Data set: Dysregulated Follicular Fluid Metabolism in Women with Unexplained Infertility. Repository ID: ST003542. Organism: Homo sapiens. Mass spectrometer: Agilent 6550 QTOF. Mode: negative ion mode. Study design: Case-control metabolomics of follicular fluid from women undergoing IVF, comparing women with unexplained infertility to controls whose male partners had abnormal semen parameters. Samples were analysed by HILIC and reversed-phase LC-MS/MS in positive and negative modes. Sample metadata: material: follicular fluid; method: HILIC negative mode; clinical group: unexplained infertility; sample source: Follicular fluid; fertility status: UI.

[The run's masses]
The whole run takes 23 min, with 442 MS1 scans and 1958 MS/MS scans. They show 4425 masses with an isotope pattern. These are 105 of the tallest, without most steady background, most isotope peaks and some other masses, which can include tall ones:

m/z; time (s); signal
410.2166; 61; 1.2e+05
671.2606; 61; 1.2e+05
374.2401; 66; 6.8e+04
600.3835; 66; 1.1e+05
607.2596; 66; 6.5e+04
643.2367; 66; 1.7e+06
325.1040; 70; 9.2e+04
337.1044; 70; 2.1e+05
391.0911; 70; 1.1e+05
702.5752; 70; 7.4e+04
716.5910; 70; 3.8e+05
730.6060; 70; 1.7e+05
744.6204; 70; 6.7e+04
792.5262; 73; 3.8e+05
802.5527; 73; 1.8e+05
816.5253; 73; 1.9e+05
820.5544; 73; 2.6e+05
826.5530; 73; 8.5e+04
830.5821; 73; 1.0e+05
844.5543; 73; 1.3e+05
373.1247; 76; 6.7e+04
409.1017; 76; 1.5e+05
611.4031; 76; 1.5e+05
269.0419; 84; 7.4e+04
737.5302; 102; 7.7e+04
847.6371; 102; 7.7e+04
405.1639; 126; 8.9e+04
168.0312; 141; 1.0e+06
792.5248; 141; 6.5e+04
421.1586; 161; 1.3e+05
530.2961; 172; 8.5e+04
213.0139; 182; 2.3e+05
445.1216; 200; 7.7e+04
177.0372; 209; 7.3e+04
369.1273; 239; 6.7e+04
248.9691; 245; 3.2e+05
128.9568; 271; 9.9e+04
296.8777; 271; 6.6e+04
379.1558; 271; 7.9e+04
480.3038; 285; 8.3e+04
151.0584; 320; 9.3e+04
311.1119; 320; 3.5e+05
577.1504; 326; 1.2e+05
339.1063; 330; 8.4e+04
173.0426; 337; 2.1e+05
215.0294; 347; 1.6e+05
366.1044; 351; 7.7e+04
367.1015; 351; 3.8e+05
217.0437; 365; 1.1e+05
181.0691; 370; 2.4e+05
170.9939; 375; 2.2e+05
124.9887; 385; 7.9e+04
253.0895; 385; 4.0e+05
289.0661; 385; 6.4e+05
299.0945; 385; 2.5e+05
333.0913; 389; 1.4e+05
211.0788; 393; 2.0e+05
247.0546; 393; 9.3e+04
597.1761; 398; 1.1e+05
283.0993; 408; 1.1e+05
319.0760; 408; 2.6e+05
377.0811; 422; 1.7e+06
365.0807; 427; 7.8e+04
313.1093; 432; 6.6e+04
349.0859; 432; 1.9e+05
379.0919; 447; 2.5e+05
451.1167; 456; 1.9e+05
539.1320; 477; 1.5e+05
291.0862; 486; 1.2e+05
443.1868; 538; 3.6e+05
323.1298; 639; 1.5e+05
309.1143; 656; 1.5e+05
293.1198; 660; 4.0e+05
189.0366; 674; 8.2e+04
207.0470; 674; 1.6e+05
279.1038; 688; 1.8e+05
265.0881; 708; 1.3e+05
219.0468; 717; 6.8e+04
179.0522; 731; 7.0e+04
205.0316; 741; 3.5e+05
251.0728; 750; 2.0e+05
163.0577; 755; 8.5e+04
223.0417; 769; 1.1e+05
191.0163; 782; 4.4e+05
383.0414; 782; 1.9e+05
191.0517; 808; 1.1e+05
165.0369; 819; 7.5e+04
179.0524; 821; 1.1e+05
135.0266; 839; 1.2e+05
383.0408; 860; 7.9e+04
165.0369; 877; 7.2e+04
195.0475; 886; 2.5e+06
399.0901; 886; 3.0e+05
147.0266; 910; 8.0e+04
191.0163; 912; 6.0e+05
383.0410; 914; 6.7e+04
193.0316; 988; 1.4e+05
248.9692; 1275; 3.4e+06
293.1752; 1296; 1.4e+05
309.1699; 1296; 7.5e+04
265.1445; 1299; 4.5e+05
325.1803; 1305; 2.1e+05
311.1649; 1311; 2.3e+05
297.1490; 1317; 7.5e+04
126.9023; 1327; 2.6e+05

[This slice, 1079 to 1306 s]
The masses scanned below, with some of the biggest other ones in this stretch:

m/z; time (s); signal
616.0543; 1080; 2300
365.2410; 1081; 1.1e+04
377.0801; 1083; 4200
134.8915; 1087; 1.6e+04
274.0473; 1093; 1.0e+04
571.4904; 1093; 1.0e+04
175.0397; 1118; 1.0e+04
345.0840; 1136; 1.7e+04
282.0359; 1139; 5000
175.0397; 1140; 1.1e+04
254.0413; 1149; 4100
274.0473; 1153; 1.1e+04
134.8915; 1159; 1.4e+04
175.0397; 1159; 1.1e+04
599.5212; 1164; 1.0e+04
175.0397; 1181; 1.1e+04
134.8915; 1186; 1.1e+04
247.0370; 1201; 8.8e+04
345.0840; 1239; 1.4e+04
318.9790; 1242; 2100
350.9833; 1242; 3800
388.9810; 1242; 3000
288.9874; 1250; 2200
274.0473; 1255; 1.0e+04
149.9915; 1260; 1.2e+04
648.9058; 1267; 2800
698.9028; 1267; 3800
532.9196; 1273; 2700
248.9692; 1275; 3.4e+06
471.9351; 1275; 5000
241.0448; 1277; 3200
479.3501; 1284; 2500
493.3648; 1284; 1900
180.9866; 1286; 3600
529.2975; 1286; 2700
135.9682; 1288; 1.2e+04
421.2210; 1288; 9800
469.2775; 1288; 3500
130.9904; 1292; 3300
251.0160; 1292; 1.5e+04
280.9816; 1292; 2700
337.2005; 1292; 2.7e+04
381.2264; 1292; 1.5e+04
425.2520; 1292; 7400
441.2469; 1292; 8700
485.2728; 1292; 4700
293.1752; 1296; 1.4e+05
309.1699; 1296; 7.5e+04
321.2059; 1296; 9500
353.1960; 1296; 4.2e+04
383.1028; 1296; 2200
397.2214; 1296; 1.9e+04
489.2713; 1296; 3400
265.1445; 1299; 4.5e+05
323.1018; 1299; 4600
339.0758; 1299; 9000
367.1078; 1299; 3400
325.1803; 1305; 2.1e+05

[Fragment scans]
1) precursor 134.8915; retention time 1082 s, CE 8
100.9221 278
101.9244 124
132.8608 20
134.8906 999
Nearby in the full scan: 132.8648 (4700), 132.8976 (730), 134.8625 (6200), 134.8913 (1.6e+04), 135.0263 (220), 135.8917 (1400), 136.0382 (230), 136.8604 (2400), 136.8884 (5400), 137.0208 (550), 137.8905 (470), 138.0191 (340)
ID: Reads as inorganic or metal-containing ion. A better scan would help confirm this. Estimated probability 0.77.

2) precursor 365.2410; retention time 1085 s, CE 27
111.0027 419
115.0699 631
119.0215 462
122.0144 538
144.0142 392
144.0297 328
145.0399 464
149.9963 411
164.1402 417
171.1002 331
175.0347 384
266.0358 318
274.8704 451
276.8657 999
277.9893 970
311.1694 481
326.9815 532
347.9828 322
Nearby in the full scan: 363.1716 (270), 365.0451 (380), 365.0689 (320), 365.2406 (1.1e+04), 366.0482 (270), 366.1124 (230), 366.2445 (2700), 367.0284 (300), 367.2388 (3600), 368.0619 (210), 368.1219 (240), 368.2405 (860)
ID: Low-mass fragments fit 144.0297 C5H6NO4-. No confident formula. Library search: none.

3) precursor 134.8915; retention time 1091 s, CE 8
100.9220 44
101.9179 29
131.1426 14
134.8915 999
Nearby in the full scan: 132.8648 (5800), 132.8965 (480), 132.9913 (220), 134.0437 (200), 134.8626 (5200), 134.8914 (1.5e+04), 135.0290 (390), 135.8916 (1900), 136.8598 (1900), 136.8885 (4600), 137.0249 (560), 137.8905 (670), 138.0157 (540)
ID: Reads as inorganic or metal-containing ion. A better scan would help confirm this. Estimated probability 0.78.

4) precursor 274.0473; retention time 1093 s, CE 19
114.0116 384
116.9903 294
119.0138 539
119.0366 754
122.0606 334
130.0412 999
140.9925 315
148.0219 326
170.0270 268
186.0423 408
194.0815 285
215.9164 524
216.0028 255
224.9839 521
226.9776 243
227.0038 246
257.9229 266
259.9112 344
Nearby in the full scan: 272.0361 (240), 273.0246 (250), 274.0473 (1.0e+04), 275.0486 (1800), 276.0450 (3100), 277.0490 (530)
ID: Mass differences fit HPO3 to 194.0815. Low-mass fragments fit 122.0606 C7H8NO-. No confident formula. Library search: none.

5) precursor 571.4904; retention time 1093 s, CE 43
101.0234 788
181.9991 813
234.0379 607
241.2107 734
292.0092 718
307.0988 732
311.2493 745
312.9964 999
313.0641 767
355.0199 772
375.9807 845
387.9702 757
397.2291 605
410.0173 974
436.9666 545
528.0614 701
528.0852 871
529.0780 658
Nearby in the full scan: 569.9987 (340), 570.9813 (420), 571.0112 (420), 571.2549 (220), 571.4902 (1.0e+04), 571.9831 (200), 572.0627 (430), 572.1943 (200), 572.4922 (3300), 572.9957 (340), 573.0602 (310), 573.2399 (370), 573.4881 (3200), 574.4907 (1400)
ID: Ion formula probably C34H67O6-. Much of the strong signal is not assigned to this ion.

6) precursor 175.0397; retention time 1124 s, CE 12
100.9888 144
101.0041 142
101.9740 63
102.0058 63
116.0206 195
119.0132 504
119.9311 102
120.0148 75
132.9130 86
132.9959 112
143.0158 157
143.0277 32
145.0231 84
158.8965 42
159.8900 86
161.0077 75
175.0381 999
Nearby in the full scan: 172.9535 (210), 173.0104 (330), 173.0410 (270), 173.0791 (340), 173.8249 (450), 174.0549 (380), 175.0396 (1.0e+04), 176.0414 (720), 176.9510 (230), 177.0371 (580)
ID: Reads as calcium adduct ion (CaC4H11N2O3-). A better scan would help confirm this. Estimated probability 0.80.

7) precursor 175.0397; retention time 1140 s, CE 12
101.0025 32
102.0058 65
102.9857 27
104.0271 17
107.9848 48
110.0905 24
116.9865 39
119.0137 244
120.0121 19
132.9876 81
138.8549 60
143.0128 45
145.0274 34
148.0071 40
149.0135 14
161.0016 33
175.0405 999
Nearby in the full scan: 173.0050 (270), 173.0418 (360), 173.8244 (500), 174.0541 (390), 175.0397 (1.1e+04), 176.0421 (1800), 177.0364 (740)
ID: Reads as calcium adduct ion (CaC4H11N2O3-). A better scan would help confirm this. Estimated probability 0.80.

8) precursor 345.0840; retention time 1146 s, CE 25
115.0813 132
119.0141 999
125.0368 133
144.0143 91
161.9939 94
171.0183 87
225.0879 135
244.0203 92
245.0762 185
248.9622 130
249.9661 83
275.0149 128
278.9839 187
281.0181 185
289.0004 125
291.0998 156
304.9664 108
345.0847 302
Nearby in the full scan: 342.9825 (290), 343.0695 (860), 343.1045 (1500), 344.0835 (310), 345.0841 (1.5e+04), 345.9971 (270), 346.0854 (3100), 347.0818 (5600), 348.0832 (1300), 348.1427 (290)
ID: Ranked ion formulas (unconfirmed): C13H18N2O7P-, score 0.09. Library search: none.

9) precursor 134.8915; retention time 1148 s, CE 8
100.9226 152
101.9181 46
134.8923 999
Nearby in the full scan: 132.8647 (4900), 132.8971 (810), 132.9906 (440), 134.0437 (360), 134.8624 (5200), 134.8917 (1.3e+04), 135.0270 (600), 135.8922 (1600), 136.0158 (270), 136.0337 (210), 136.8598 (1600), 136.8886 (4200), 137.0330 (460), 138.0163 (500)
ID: Reads as inorganic or metal-containing ion. A better scan would help confirm this. Estimated probability 0.78.

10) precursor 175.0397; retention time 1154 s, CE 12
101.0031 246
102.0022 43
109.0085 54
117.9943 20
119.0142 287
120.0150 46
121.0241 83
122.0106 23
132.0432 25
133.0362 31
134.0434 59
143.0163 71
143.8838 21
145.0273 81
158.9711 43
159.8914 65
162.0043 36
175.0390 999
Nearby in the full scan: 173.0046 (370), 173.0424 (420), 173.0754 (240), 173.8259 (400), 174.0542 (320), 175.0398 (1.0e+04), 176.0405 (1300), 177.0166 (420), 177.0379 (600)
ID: Reads as calcium adduct ion (CaC4H11N2O3-). A better scan would help confirm this. Estimated probability 0.80.

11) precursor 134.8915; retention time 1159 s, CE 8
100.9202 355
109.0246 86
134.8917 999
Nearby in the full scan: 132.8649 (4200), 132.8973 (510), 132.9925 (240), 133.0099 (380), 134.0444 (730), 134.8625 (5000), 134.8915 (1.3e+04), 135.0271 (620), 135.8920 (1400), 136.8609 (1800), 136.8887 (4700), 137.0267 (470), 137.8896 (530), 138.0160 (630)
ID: Reads as inorganic or metal-containing ion. Estimated probability 0.80.

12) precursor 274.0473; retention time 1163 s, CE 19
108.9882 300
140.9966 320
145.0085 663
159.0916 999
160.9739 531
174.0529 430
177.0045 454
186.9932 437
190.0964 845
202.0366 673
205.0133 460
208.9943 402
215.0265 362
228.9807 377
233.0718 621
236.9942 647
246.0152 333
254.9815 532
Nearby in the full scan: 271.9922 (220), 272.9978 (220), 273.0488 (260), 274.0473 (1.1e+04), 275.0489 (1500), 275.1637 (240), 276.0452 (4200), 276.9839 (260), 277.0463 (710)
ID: Mass differences fit C2H4 to 246.0152. No confident formula. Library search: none.

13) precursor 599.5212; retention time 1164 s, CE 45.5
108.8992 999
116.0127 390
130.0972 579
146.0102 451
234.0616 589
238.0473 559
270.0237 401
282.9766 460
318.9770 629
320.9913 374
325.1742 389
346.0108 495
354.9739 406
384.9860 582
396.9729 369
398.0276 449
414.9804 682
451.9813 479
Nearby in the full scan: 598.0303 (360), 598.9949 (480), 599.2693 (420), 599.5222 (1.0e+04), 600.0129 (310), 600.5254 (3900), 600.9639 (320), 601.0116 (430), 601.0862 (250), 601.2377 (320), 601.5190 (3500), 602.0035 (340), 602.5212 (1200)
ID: Ion formula probably C36H71O6-. Much of the strong signal is not assigned to this ion.

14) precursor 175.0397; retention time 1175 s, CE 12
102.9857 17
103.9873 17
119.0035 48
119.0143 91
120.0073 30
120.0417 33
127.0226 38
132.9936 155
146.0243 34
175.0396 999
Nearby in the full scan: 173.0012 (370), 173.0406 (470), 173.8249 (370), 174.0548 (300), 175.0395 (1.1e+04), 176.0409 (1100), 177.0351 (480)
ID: Ion formula probably C10H7O3-. A better scan would help confirm this.

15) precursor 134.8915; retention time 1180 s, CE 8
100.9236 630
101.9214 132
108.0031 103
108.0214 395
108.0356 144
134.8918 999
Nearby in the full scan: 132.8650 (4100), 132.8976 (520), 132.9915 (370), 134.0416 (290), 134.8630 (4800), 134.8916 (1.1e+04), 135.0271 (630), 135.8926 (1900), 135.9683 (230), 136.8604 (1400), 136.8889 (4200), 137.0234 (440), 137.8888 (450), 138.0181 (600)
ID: Reads as inorganic or metal-containing ion. A better scan would help confirm this. Estimated probability 0.78.

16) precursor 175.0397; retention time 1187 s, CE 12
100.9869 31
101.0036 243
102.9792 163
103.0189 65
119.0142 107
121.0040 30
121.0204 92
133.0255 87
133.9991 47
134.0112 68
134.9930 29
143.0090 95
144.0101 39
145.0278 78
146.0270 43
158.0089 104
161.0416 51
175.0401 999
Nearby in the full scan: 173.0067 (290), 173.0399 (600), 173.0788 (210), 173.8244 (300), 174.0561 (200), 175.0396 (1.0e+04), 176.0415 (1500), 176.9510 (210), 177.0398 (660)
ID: Ion formula probably C10H7O3-. A better scan would help confirm this.

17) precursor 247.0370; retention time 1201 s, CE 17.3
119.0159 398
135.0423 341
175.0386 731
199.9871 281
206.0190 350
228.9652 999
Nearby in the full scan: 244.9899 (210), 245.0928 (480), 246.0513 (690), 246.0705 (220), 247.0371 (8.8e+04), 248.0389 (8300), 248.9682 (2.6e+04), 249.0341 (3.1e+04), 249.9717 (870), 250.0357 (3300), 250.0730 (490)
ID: Ion formula probably C8H11N2O5S-. A better scan would help confirm this.

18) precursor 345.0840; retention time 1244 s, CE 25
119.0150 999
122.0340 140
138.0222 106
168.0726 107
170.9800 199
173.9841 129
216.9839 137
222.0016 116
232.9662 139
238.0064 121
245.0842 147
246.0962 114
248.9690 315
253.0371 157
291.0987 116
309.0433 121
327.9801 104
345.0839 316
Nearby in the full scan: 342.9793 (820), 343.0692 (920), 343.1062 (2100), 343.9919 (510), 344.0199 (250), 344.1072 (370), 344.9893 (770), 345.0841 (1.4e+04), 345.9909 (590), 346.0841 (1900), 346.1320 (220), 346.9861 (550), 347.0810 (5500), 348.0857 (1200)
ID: Low-mass fragments fit 122.0340 C5H4N3O-. No confident formula. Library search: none.

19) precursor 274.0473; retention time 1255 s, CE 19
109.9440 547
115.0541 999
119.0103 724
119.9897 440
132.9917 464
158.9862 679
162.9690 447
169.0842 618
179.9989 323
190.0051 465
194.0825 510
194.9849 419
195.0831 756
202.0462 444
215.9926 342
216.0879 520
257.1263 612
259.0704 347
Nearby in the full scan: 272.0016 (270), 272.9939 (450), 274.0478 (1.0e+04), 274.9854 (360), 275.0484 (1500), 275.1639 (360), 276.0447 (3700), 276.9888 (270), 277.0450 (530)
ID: Mass differences fit HPO3 to 194.0825. Low-mass fragments fit 115.0541 C9H7-. No confident formula. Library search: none.

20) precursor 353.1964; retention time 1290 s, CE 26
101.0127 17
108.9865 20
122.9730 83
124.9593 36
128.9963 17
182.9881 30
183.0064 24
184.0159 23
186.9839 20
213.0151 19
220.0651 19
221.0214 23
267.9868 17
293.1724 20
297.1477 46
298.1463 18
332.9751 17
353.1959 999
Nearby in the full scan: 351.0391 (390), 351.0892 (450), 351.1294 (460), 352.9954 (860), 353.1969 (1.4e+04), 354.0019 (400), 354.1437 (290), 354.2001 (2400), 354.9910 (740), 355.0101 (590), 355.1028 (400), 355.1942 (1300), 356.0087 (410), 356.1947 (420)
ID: Ion formula probably C19H29O6-. This ion alone may not settle the call.

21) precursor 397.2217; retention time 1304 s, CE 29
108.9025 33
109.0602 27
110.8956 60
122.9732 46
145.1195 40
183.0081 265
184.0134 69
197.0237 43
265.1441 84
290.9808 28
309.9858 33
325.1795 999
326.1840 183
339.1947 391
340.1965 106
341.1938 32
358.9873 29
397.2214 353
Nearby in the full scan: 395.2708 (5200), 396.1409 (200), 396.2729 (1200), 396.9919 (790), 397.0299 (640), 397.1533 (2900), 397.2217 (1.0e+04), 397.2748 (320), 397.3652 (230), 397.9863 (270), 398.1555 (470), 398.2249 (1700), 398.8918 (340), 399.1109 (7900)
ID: Ranked ion formulas (unconfirmed): C22H29N4O3-, score 0.44. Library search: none.

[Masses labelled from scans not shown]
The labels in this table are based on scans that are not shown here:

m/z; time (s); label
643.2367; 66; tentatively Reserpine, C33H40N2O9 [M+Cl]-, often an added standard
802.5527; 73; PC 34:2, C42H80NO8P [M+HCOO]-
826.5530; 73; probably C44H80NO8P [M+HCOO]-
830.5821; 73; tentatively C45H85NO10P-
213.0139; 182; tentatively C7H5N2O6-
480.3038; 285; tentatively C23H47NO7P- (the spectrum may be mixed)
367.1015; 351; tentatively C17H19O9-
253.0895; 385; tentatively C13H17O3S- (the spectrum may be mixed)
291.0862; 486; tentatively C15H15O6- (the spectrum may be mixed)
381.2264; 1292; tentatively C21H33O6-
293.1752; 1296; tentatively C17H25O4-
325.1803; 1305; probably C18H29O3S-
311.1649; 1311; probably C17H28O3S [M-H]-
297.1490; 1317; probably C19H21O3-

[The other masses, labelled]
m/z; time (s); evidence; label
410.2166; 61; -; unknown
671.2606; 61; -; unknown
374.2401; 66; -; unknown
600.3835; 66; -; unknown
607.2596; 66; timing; probably [M-H]- of the molecule that gives 643.2367 (tentatively Reserpine), often an added standard
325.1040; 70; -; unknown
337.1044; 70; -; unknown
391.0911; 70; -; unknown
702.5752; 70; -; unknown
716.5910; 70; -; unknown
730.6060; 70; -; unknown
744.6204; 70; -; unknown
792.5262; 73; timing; probably [M+Cl]- of the molecule that gives 802.5527 (PC 34:2)
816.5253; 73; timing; probably [M+Cl]- of the molecule that gives 826.5530 (C44H80NO8P)
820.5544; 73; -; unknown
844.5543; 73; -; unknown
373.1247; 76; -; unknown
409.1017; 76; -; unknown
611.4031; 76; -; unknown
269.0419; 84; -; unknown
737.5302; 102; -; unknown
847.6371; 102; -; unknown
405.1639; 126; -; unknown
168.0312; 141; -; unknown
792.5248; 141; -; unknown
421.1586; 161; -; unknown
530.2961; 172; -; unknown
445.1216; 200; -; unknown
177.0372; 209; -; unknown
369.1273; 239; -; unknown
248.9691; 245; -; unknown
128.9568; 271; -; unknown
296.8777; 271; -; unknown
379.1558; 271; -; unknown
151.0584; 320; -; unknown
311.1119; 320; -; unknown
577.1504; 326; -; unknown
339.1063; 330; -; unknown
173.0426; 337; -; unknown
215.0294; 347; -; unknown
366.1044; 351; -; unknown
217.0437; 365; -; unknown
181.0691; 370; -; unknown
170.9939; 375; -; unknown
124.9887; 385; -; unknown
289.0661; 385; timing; probably [M+Cl]- of the molecule that gives 253.0895 (tentatively C13H18O3S)
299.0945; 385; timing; probably [M+HCOO]- of the molecule that gives 253.0895 (tentatively C13H18O3S)
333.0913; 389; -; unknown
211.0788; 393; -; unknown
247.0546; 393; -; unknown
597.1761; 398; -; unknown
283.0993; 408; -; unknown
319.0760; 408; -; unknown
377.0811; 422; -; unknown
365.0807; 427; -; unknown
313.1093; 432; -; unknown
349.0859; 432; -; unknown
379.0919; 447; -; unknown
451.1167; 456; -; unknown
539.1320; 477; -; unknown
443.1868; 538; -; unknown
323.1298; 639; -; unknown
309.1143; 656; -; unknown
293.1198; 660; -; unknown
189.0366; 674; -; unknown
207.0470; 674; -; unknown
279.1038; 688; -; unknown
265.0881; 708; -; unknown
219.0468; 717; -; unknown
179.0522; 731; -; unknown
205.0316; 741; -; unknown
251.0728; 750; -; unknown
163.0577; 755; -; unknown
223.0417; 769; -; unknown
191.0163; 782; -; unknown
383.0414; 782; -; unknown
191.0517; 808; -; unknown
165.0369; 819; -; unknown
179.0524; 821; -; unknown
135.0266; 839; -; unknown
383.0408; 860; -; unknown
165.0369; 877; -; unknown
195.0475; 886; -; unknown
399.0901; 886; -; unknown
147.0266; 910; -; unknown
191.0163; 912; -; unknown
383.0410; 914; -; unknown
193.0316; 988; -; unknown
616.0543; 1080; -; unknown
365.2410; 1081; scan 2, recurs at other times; unknown (perhaps background, or a peak's tail)
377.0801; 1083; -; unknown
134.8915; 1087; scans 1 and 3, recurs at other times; probably an inorganic or metal-containing ion (perhaps background, or a peak's tail)
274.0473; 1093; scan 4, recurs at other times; unknown (perhaps background, or a peak's tail)
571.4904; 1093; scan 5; tentatively C34H67O6- (the spectrum may be mixed)
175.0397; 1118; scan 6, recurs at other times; probably a calcium adduct ion (perhaps background, or a peak's tail)
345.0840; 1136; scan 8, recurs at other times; unknown (perhaps background, or a peak's tail)
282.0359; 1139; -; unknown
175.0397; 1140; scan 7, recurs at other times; probably a calcium adduct ion (perhaps background, or a peak's tail)
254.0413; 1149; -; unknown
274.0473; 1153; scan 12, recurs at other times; unknown (perhaps background, or a peak's tail)
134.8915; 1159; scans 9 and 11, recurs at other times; probably an inorganic or metal-containing ion (perhaps background, or a peak's tail)
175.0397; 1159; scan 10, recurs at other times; probably a calcium adduct ion (perhaps background, or a peak's tail)
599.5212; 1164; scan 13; tentatively C36H71O6- (the spectrum may be mixed)
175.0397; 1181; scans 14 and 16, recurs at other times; tentatively C10H7O3- (perhaps background, or a peak's tail)
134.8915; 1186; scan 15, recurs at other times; probably an inorganic or metal-containing ion (perhaps background, or a peak's tail)
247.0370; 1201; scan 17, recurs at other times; tentatively C8H11N2O5S- (perhaps background, or a peak's tail)
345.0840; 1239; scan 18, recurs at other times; unknown (perhaps background, or a peak's tail)
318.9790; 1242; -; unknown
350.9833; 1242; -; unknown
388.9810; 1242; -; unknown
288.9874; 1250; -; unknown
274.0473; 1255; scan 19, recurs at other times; unknown (perhaps background, or a peak's tail)
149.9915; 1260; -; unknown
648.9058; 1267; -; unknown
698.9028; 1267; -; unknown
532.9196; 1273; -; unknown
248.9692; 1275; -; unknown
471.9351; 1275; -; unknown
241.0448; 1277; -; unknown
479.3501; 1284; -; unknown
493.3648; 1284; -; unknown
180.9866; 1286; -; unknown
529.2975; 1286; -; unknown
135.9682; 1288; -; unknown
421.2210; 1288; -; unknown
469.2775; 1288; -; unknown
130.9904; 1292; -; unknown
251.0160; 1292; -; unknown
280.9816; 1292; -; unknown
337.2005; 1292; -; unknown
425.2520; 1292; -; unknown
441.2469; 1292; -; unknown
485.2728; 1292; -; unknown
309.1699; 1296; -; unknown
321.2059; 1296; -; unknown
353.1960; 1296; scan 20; tentatively C19H29O6-
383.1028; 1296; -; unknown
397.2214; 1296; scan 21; unknown
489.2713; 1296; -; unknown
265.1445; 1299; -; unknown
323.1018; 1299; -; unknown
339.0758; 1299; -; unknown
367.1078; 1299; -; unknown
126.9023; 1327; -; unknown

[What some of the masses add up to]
- At 66 s, 2 masses probably come from one molecule, tentatively Reserpine (C33H40N2O9), often an added standard: 643.2367 [M+Cl]- and 607.2596 [M-H]-.
- At 73 s, 2 masses probably come from one molecule, PC 34:2 (C42H80NO8P): 802.5527 [M+HCOO]- and 792.5262 [M+Cl]-.
- At 73 s, 2 masses probably come from one molecule, C44H80NO8P: 826.5530 [M+HCOO]- and 816.5253 [M+Cl]-.
- At 385 s, 3 masses probably come from one molecule, C13H18O3S: 253.0895 [M-H]-, 299.0945 [M+HCOO]- and 289.0661 [M+Cl]-.